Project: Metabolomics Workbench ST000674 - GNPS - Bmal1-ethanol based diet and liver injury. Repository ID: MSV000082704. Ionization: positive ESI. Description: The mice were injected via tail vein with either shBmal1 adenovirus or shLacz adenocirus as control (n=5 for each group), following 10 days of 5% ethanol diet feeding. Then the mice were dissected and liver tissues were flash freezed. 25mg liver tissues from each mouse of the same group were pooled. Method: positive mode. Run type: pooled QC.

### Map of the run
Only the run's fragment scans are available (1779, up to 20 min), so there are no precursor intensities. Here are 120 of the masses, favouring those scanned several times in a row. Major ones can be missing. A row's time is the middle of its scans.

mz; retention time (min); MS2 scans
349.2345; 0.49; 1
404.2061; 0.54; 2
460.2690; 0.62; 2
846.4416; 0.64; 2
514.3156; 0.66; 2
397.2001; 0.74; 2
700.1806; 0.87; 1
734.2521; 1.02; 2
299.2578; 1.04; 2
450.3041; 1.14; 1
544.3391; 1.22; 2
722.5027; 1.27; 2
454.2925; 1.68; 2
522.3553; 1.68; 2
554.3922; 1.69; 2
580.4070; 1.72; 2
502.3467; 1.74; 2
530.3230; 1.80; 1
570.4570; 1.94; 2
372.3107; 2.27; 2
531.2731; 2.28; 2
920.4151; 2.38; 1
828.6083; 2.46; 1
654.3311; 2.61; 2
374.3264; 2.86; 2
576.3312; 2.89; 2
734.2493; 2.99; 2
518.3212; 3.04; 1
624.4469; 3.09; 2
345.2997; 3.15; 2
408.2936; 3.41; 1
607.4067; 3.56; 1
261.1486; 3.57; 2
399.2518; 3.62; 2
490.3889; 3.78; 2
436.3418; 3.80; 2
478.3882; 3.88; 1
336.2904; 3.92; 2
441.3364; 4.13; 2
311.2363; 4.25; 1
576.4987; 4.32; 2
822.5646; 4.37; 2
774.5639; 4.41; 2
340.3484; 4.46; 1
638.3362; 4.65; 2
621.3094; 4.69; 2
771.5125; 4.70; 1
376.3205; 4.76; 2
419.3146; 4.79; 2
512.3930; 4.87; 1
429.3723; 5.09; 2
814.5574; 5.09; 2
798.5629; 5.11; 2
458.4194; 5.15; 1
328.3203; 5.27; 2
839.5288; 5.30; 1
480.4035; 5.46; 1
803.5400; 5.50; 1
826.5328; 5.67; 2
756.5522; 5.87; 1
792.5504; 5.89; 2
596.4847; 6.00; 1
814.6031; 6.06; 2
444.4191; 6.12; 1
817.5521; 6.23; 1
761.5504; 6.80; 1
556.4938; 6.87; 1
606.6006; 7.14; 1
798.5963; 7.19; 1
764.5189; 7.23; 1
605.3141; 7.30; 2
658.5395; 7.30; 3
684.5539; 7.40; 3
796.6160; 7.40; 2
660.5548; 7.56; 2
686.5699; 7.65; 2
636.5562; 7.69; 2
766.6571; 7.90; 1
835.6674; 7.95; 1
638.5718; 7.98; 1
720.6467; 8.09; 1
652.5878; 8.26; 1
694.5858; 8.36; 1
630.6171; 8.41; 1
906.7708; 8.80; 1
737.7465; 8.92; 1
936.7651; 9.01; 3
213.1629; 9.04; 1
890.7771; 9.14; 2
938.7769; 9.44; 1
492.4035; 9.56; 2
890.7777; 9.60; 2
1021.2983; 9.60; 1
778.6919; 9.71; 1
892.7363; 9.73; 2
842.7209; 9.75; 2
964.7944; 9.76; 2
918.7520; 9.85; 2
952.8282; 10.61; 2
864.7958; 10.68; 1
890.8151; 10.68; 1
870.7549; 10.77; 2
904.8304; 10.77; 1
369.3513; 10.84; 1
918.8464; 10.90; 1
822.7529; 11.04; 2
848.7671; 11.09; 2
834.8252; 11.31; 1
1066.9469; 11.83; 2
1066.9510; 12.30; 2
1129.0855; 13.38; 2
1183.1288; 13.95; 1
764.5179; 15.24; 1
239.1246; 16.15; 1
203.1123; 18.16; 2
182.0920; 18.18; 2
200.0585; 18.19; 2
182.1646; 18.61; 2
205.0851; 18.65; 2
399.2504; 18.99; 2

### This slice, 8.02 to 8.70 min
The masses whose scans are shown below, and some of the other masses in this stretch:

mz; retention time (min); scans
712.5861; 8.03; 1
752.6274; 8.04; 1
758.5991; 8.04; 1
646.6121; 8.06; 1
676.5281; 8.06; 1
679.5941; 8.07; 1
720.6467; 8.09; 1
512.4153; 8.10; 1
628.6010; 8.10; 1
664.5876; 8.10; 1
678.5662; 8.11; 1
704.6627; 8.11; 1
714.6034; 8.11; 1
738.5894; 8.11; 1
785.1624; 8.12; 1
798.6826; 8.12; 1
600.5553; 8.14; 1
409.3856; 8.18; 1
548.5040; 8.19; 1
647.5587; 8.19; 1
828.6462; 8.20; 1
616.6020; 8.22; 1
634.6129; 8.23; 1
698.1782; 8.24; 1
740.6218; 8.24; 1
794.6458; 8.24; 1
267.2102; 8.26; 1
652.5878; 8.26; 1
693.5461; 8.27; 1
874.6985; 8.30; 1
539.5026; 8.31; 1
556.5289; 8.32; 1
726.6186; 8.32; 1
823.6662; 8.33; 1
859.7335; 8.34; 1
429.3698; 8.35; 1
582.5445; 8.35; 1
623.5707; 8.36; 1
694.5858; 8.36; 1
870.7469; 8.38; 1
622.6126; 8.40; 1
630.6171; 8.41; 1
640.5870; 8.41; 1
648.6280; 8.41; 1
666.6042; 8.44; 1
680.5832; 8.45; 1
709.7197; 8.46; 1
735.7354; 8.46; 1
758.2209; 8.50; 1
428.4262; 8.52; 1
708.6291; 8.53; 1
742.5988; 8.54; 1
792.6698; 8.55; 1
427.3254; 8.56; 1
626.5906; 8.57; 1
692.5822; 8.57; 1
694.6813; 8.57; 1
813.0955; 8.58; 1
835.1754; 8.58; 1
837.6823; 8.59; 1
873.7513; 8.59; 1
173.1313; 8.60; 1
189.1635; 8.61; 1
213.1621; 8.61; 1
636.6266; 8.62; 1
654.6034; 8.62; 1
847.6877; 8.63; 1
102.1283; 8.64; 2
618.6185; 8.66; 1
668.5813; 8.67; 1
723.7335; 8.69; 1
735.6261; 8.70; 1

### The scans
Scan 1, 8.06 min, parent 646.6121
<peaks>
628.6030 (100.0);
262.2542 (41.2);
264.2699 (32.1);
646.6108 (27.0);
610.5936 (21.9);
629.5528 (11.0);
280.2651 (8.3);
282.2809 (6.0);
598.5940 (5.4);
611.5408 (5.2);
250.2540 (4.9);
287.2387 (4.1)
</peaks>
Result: ceramide; Cer 42:3;O2; C42H79NO3; [M+H]+. Only the total of carbons and double bonds is known.
Peaks: m/z 250.2540 C17H32N+ | m/z 262.2542 C18H32N+ | m/z 264.2699 C18H34N+ | m/z 280.2651 C18H34NO+ | m/z 282.2809 C18H36NO+ | m/z 287.2387 C20H31O+ | m/z 598.5940 C41H76NO+ | m/z 610.5936 C42H76NO+ | m/z 628.6030 C42H78NO2+ | m/z 646.6108 C42H80NO3+ precursor

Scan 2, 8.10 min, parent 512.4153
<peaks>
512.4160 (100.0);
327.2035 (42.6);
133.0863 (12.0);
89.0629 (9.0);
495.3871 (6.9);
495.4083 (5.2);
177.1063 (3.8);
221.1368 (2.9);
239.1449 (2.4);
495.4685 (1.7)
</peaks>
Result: Likely formula C26H54O8 ([M+NH4]+, ion C26H58NO8+). Class: Organooxygen compounds.
Ranked candidates for C26H54O8 [M+NH4]+: Dodecylheptaglycol, CCCCCCCCCCCCOCCOCCOCCOCCOCCOCCOCCO, p=0.14 | CCCCCCCCCCC(C)OCCOCCOCCOCCOCCOCCOCCO (in silico), p=0.07 | CCCCCCCC(CCCC)OCCOCCOCCOCCOCCOCCOCCO, p=0.06 | other, p=0.73
Peaks: m/z 133.0863 C6H13O3+ | m/z 327.2035 C14H31O8+ | m/z 495.3871 C26H55O8+ | m/z 512.4160 C26H58NO8+ precursor

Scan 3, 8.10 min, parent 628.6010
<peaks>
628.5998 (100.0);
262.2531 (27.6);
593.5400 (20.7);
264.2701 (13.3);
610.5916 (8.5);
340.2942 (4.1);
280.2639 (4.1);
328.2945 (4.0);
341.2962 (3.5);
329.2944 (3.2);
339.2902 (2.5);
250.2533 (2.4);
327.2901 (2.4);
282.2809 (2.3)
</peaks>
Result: Comes out with scan 1, and together they fit one molecule, C42H79NO3, as [M+H]+ there and [M+H-H2O]+ here. That would make the ion C42H78NO2+.
Peaks: m/z 250.2533 C17H32N+ | m/z 262.2531 C18H32N+ | m/z 264.2701 C18H34N+ | m/z 280.2639 C18H34NO+ | m/z 282.2809 C18H36NO+ | m/z 610.5916 C42H76NO+ | m/z 628.5998 C42H78NO2+ precursor

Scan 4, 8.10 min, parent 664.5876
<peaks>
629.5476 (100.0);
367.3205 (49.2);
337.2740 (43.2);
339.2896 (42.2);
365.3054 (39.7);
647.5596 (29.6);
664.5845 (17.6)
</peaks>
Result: diacylglycerol; DG 38:3; C41H74O5; [M+NH4]+. Only the total of carbons and double bonds is known.
Peaks: m/z 337.2740 C21H37O3+ | m/z 339.2896 C21H39O3+ | m/z 365.3054 C23H41O3+ | m/z 367.3205 C23H43O3+ | m/z 629.5476 C41H73O4+ | m/z 647.5596 C41H75O5+ | m/z 664.5845 C41H78NO5+ precursor

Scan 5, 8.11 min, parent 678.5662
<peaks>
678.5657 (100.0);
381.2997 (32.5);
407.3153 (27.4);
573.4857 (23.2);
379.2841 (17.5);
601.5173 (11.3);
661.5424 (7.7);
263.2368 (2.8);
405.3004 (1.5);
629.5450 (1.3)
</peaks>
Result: Ion formula probably C41H76NO6+.
Peaks: m/z 263.2368 C18H31O+ | m/z 379.2841 C23H39O4+ | m/z 381.2997 C23H41O4+ | m/z 405.3004 C25H41O4+ | m/z 407.3153 C25H43O4+ | m/z 573.4857 C37H65O4+ | m/z 601.5173 C39H69O4+ | m/z 661.5424 C41H73O6+ | m/z 678.5657 C41H76NO6+ precursor

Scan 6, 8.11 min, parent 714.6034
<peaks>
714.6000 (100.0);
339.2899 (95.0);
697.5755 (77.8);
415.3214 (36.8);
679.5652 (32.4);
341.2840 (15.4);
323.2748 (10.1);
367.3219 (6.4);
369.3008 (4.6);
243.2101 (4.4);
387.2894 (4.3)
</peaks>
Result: The fragments point to diacylglycerol: DG 18:1_24:5, C45H76O5, [M+NH4]+.
Peaks: m/z 243.2101 C18H27+ | m/z 323.2748 C24H35+ | m/z 339.2899 C21H39O3+ | m/z 341.2840 C24H37O+ | m/z 367.3219 C23H43O3+ | m/z 369.3008 C22H41O4+ | m/z 387.2894 C25H39O3+ | m/z 415.3214 C27H43O3+ | m/z 679.5652 C45H75O4+ | m/z 697.5755 C45H77O5+ | m/z 714.6000 C45H80NO5+ precursor

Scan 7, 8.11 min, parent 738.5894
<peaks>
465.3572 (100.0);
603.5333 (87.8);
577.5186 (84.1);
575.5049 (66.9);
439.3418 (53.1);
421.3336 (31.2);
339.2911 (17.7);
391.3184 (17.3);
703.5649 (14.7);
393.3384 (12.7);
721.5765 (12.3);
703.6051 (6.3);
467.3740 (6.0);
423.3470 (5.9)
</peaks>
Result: Ion formula probably C43H80NO8+.
Peaks: m/z 339.2911 C21H39O3+ | m/z 393.3384 C25H45O3+ | m/z 421.3336 C26H45O4+ | m/z 423.3470 C26H47O4+ | m/z 439.3418 C26H47O5+ | m/z 465.3572 C28H49O5+ | m/z 467.3740 C28H51O5+ | m/z 575.5049 C37H67O4+ | m/z 577.5186 C37H69O4+ | m/z 603.5333 C39H71O4+

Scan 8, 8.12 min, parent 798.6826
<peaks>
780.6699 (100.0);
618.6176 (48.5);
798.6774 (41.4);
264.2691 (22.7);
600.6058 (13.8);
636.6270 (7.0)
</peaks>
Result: Likely formula C47H91NO8 ([M+H]+, ion C47H92NO8+). Class: Sphingolipids.
Peaks: m/z 264.2691 C18H34N+ | m/z 600.6058 C41H78NO+ | m/z 618.6176 C41H80NO2+ | m/z 636.6270 C41H82NO3+ | m/z 780.6699 C47H90NO7+ | m/z 798.6774 C47H92NO8+ precursor

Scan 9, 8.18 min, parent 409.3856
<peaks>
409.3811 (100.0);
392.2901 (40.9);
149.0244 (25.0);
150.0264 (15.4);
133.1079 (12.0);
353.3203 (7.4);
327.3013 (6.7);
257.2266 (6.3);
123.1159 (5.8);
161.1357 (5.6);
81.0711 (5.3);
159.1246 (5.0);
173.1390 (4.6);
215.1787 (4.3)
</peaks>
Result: By mass alone: 173.1390 C7H17N4O+, 81.0711 C6H9+. Formula: undetermined. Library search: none.

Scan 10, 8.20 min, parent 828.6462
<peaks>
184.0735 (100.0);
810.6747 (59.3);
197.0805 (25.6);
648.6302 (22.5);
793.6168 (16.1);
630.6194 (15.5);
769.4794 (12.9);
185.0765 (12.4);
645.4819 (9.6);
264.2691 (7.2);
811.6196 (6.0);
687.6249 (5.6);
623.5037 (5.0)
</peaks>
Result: Ion formula probably C47H91NO8P+.
Peaks: m/z 184.0735 C5H15NO4P+ | m/z 197.0805 C10H13O4+ | m/z 264.2691 C18H34N+ | m/z 623.5037 C34H72O7P+ | m/z 630.6194 C42H80NO2+ | m/z 648.6302 C42H82NO3+ | m/z 793.6168 C47H86O7P+ | m/z 811.6196 C47H88O8P+

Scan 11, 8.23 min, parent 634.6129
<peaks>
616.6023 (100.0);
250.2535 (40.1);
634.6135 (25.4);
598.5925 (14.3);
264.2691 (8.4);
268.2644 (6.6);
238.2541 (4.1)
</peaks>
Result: Likely formula C41H79NO3 ([M+H]+, ion C41H80NO3+). Class: Sphingolipids.
Peaks: m/z 238.2541 C16H32N+ | m/z 250.2535 C17H32N+ | m/z 264.2691 C18H34N+ | m/z 268.2644 C17H34NO+ | m/z 598.5925 C41H76NO+ | m/z 616.6023 C41H78NO2+ | m/z 634.6135 C41H80NO3+ precursor

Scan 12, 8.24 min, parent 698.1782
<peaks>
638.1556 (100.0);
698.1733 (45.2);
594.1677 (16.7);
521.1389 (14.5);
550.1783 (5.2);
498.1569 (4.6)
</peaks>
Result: Formula candidates: C26H36NO21+, score 0.10. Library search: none.

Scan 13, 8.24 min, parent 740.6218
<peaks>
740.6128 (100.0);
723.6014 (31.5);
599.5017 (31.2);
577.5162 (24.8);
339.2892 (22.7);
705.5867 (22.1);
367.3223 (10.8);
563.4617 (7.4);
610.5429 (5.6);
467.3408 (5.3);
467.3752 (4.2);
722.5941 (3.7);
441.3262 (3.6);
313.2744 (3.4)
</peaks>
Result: Precursor loses NH3 to 723.6014, H2O + NH3 to 705.5867. Formula: undetermined. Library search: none.

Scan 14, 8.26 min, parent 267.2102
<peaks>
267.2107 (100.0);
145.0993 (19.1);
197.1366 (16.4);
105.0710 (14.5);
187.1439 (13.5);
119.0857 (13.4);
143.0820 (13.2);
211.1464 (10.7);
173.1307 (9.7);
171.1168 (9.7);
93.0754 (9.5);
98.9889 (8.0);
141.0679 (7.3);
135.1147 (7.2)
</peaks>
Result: Ion formula probably C20H27+.

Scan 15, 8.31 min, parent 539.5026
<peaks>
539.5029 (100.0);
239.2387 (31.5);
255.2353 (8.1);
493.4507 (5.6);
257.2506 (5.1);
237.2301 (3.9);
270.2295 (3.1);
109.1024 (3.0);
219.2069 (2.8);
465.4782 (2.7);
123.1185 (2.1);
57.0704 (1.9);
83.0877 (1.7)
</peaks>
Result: Ion formula probably C34H67O4+. Class: Fatty Acyls.
Peaks: m/z 57.0704 C4H9+ | m/z 109.1024 C8H13+ | m/z 239.2387 C16H31O+ | m/z 539.5029 C34H67O4+ precursor

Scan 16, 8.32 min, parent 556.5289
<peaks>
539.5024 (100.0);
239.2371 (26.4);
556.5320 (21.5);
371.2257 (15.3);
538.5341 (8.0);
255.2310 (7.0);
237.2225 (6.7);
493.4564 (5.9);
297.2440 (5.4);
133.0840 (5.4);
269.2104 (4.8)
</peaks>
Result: Ion formula probably C34H70NO4+.
Ranked candidates for C34H66O4 [M+NH4]+: CCCCCCCCCCCCCCCC(=O)OCCCCCCCCCCCCCCCC(=O)OCC (in silico), p=0.13 | 16-octadecanoyloxyhexadecanoic acid, CCCCCCCCCCCCCCCCCC(=O)OCCCCCCCCCCCCCCCC(=O)O, p=0.03 | other, p=0.84
Peaks: m/z 237.2225 C16H29O+ | m/z 239.2371 C16H31O+ | m/z 255.2310 C16H31O2+ | m/z 269.2104 C16H29O3+ | m/z 297.2440 C18H33O3+ | m/z 539.5024 C34H67O4+ | m/z 556.5320 C34H70NO4+ precursor

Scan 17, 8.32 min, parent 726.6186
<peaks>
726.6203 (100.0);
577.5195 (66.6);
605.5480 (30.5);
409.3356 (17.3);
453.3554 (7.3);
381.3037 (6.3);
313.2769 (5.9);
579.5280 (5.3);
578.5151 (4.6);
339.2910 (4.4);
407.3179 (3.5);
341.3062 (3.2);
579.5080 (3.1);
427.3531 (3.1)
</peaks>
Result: Ion formula probably C43H84NO7+.
Peaks: m/z 339.2910 C21H39O3+ | m/z 341.3062 C21H41O3+ | m/z 453.3554 C27H49O5+ | m/z 577.5195 C37H69O4+ | m/z 578.5151 C36H68NO4+ | m/z 605.5480 C39H73O4+ | m/z 726.6203 C43H84NO7+ precursor

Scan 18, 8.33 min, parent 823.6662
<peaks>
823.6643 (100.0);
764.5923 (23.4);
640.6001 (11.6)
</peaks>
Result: [M+Na]+ of SM 41:1;O2, C46H93N2O6P.
Peaks: m/z 764.5923 C43H84NNaO6P+ | m/z 823.6643 C46H93N2NaO6P+ precursor

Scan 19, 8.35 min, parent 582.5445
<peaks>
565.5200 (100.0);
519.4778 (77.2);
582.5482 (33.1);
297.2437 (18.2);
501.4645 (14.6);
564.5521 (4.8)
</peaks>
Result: [M+NH4]+ of C36H68O4; a weak lead is 18-octadecanoyloxyoctadec-9-enoic acid, CCCCCCCCCCCCCCCCCC(=O)OCCCCCCCCC=CCCCCCCCC(=O)O or something close to it.
Peaks: m/z 297.2437 C18H33O3+ | m/z 501.4645 C34H61O2+ | m/z 519.4778 C34H63O3+ | m/z 565.5200 C36H69O4+ | m/z 582.5482 C36H72NO4+ precursor

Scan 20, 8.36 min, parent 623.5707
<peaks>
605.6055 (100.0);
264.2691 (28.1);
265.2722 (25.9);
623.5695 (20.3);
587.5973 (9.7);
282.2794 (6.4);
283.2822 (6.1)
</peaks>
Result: The ion is C38H75N2O4+. This ion alone may not settle the call. Some main peaks are unassigned, so the spectrum may be mixed.

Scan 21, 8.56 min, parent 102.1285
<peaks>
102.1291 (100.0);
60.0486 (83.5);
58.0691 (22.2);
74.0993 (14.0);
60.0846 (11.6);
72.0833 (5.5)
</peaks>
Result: Ion formula probably C6H16N+. Some main peaks are unassigned, so the spectrum may be mixed.

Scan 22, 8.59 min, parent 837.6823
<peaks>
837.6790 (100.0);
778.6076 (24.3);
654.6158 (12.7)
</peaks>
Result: [M+Na]+ of SM 42:1;O2, C47H95N2O6P.
Peaks: m/z 778.6076 C44H86NNaO6P+ | m/z 837.6790 C47H95N2NaO6P+ precursor

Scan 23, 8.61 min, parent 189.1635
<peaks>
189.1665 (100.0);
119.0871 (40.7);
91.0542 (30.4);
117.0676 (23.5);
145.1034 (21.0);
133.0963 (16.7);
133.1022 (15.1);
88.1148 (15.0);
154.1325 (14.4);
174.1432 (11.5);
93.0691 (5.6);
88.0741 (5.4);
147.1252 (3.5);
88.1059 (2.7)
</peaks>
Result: Precursor loses C4H8 to 133.1022. By mass alone: 133.1022 C10H13+, 91.0542 C7H7+. Possible markers: 91.0542 (benzyl or tropylium). Formula: undetermined. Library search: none.

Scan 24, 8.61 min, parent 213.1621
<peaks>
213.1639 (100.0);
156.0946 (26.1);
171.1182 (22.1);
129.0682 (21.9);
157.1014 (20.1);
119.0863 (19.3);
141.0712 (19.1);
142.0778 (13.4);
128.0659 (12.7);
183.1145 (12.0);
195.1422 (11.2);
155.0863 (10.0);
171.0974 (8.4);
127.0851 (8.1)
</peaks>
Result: Ion formula probably C16H21+. This scan alone may not settle the call.
Peaks: m/z 119.0863 C9H11+ | m/z 141.0712 C11H9+ | m/z 142.0778 C11H10+• | m/z 155.0863 C12H11+ | m/z 156.0946 C12H12+• | m/z 157.1014 C12H13+ | m/z 171.1182 C13H15+ | m/z 213.1639 C16H21+ precursor

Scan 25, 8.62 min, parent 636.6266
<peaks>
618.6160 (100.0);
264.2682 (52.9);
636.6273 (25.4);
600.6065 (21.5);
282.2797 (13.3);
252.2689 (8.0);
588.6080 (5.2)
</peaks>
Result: Level 3: Cer 18:1;O2/23:0 | C41H81NO3 | [M+H]+.
Peaks: m/z 252.2689 C17H34N+ | m/z 264.2682 C18H34N+ | m/z 282.2797 C18H36NO+ | m/z 588.6080 C40H78NO+ | m/z 600.6065 C41H78NO+ | m/z 618.6160 C41H80NO2+ | m/z 636.6273 C41H82NO3+ precursor

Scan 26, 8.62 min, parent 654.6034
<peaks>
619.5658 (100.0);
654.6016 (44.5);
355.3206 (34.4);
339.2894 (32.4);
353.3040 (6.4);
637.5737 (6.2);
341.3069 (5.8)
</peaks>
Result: The fragments point to diacylglycerol: DG 18:1_19:0, C40H76O5, [M+NH4]+. Double-bond positions are not determined.
Peaks: m/z 339.2894 C21H39O3+ | m/z 341.3069 C21H41O3+ | m/z 353.3040 C22H41O3+ | m/z 355.3206 C22H43O3+ | m/z 619.5658 C40H75O4+ | m/z 637.5737 C40H77O5+ | m/z 654.6016 C40H80NO5+ precursor

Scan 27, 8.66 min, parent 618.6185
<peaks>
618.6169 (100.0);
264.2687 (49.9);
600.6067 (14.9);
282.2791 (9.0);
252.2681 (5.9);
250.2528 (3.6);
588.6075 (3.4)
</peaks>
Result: Comes out with scan 25, and together they fit one molecule, C41H81NO3, as [M+H]+ there and [M+H-H2O]+ here. So this ion is probably C41H80NO2+.
Peaks: m/z 250.2528 C17H32N+ | m/z 252.2681 C17H34N+ | m/z 264.2687 C18H34N+ | m/z 282.2791 C18H36NO+ | m/z 588.6075 C40H78NO+ | m/z 600.6067 C41H78NO+ | m/z 618.6169 C41H80NO2+ precursor

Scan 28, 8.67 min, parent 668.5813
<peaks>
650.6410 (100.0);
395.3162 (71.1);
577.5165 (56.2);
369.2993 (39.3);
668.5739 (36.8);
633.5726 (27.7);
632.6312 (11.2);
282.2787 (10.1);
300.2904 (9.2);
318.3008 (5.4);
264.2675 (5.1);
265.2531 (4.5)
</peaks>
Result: The ion is C40H78NO6+.
Peaks: m/z 264.2675 C18H34N+ | m/z 265.2531 C18H33O+ | m/z 282.2787 C18H36NO+ | m/z 300.2904 C18H38NO2+ | m/z 318.3008 C18H40NO3+ | m/z 369.2993 C22H41O4+ | m/z 395.3162 C24H43O4+ | m/z 577.5165 C37H69O4+ | m/z 633.5726 C40H75NO4+•

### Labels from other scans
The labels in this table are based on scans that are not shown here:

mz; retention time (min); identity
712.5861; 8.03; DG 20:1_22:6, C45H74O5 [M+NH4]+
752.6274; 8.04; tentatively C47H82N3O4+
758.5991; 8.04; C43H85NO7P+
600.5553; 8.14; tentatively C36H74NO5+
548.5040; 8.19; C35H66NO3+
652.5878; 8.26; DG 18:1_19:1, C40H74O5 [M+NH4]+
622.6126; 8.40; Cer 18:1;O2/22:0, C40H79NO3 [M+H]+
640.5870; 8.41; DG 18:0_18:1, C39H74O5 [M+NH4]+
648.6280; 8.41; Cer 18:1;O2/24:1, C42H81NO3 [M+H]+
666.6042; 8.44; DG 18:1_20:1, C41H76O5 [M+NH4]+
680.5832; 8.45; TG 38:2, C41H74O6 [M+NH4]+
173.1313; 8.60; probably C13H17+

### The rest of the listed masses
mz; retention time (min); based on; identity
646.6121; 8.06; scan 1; Cer 42:3;O2, C42H79NO3 [M+H]+
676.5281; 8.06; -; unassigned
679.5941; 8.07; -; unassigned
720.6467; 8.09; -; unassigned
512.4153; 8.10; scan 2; probably C26H54O8 [M+NH4]+
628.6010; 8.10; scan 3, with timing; probably [M+H-H2O]+ of the molecule that gives 646.6121 (Cer 42:3;O2)
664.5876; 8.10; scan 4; DG 38:3, C41H74O5 [M+NH4]+
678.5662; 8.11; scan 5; tentatively C41H76NO6+
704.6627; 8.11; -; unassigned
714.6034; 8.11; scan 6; DG 18:1_24:5, C45H76O5 [M+NH4]+
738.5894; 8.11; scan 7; tentatively C43H80NO8+
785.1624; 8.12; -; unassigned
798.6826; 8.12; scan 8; probably C47H91NO8 [M+H]+
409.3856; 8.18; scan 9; unassigned
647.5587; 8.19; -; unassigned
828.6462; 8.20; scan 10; tentatively C47H91NO8P+
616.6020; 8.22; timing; probably [M+H-H2O]+ of the molecule that gives 634.6129 (C41H79NO3)
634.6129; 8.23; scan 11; probably C41H79NO3 [M+H]+
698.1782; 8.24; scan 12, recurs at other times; unassigned (perhaps background, or a peak's tail)
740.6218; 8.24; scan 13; unassigned
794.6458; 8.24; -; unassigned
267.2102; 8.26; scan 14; tentatively C20H27+
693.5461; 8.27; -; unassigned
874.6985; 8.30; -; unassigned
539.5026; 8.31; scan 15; tentatively C34H67O4+
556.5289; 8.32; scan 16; tentatively C34H70NO4+
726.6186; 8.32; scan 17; tentatively C43H84NO7+
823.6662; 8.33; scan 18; SM 41:1;O2, C46H93N2O6P [M+Na]+
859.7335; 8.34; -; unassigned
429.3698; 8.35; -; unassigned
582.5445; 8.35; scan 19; tentatively 18-octadecanoyloxyoctadec-9-enoic acid or an isomer, C36H68O4 [M+NH4]+
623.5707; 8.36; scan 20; probably C38H75N2O4+ (the spectrum may be mixed)
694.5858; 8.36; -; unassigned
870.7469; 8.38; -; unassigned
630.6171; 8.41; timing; probably [M+H-H2O]+ of the molecule that gives 648.6280 (Cer 18:1;O2/24:1)
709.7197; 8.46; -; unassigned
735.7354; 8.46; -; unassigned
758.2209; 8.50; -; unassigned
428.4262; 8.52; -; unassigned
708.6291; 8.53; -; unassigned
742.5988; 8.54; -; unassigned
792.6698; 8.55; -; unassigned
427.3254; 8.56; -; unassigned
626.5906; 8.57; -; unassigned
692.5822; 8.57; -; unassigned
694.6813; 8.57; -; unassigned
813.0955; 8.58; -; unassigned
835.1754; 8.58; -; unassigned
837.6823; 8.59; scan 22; SM 42:1;O2, C47H95N2O6P [M+Na]+
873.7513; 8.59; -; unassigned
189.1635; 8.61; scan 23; unassigned
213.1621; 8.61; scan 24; tentatively C16H21+
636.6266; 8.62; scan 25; Cer 18:1;O2/23:0, C41H81NO3 [M+H]+
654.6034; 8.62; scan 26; DG 18:1_19:0, C40H76O5 [M+NH4]+
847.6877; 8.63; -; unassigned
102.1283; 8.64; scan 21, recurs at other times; tentatively C6H16N+ (the spectrum may be mixed) (perhaps background, or a peak's tail)
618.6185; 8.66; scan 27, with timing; probably [M+H-H2O]+ of the molecule that gives 636.6266 (Cer 18:1;O2/23:0)
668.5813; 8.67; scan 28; C40H78NO6+
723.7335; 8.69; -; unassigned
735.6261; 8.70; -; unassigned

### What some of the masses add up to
- At 8.06 min, 2 masses probably come from one molecule, Cer 42:3;O2 (C42H79NO3): 646.6121 [M+H]+ and 628.6010 [M+H-H2O]+.
- At 8.23 min, 2 masses probably come from one molecule, C41H79NO3: 634.6129 [M+H]+ and 616.6020 [M+H-H2O]+.
- At 8.41 min, 2 masses probably come from one molecule, Cer 18:1;O2/24:1 (C42H81NO3): 648.6280 [M+H]+ and 630.6171 [M+H-H2O]+.
- At 8.62 min, 2 masses probably come from one molecule, Cer 18:1;O2/23:0 (C41H81NO3): 636.6266 [M+H]+ and 618.6185 [M+H-H2O]+.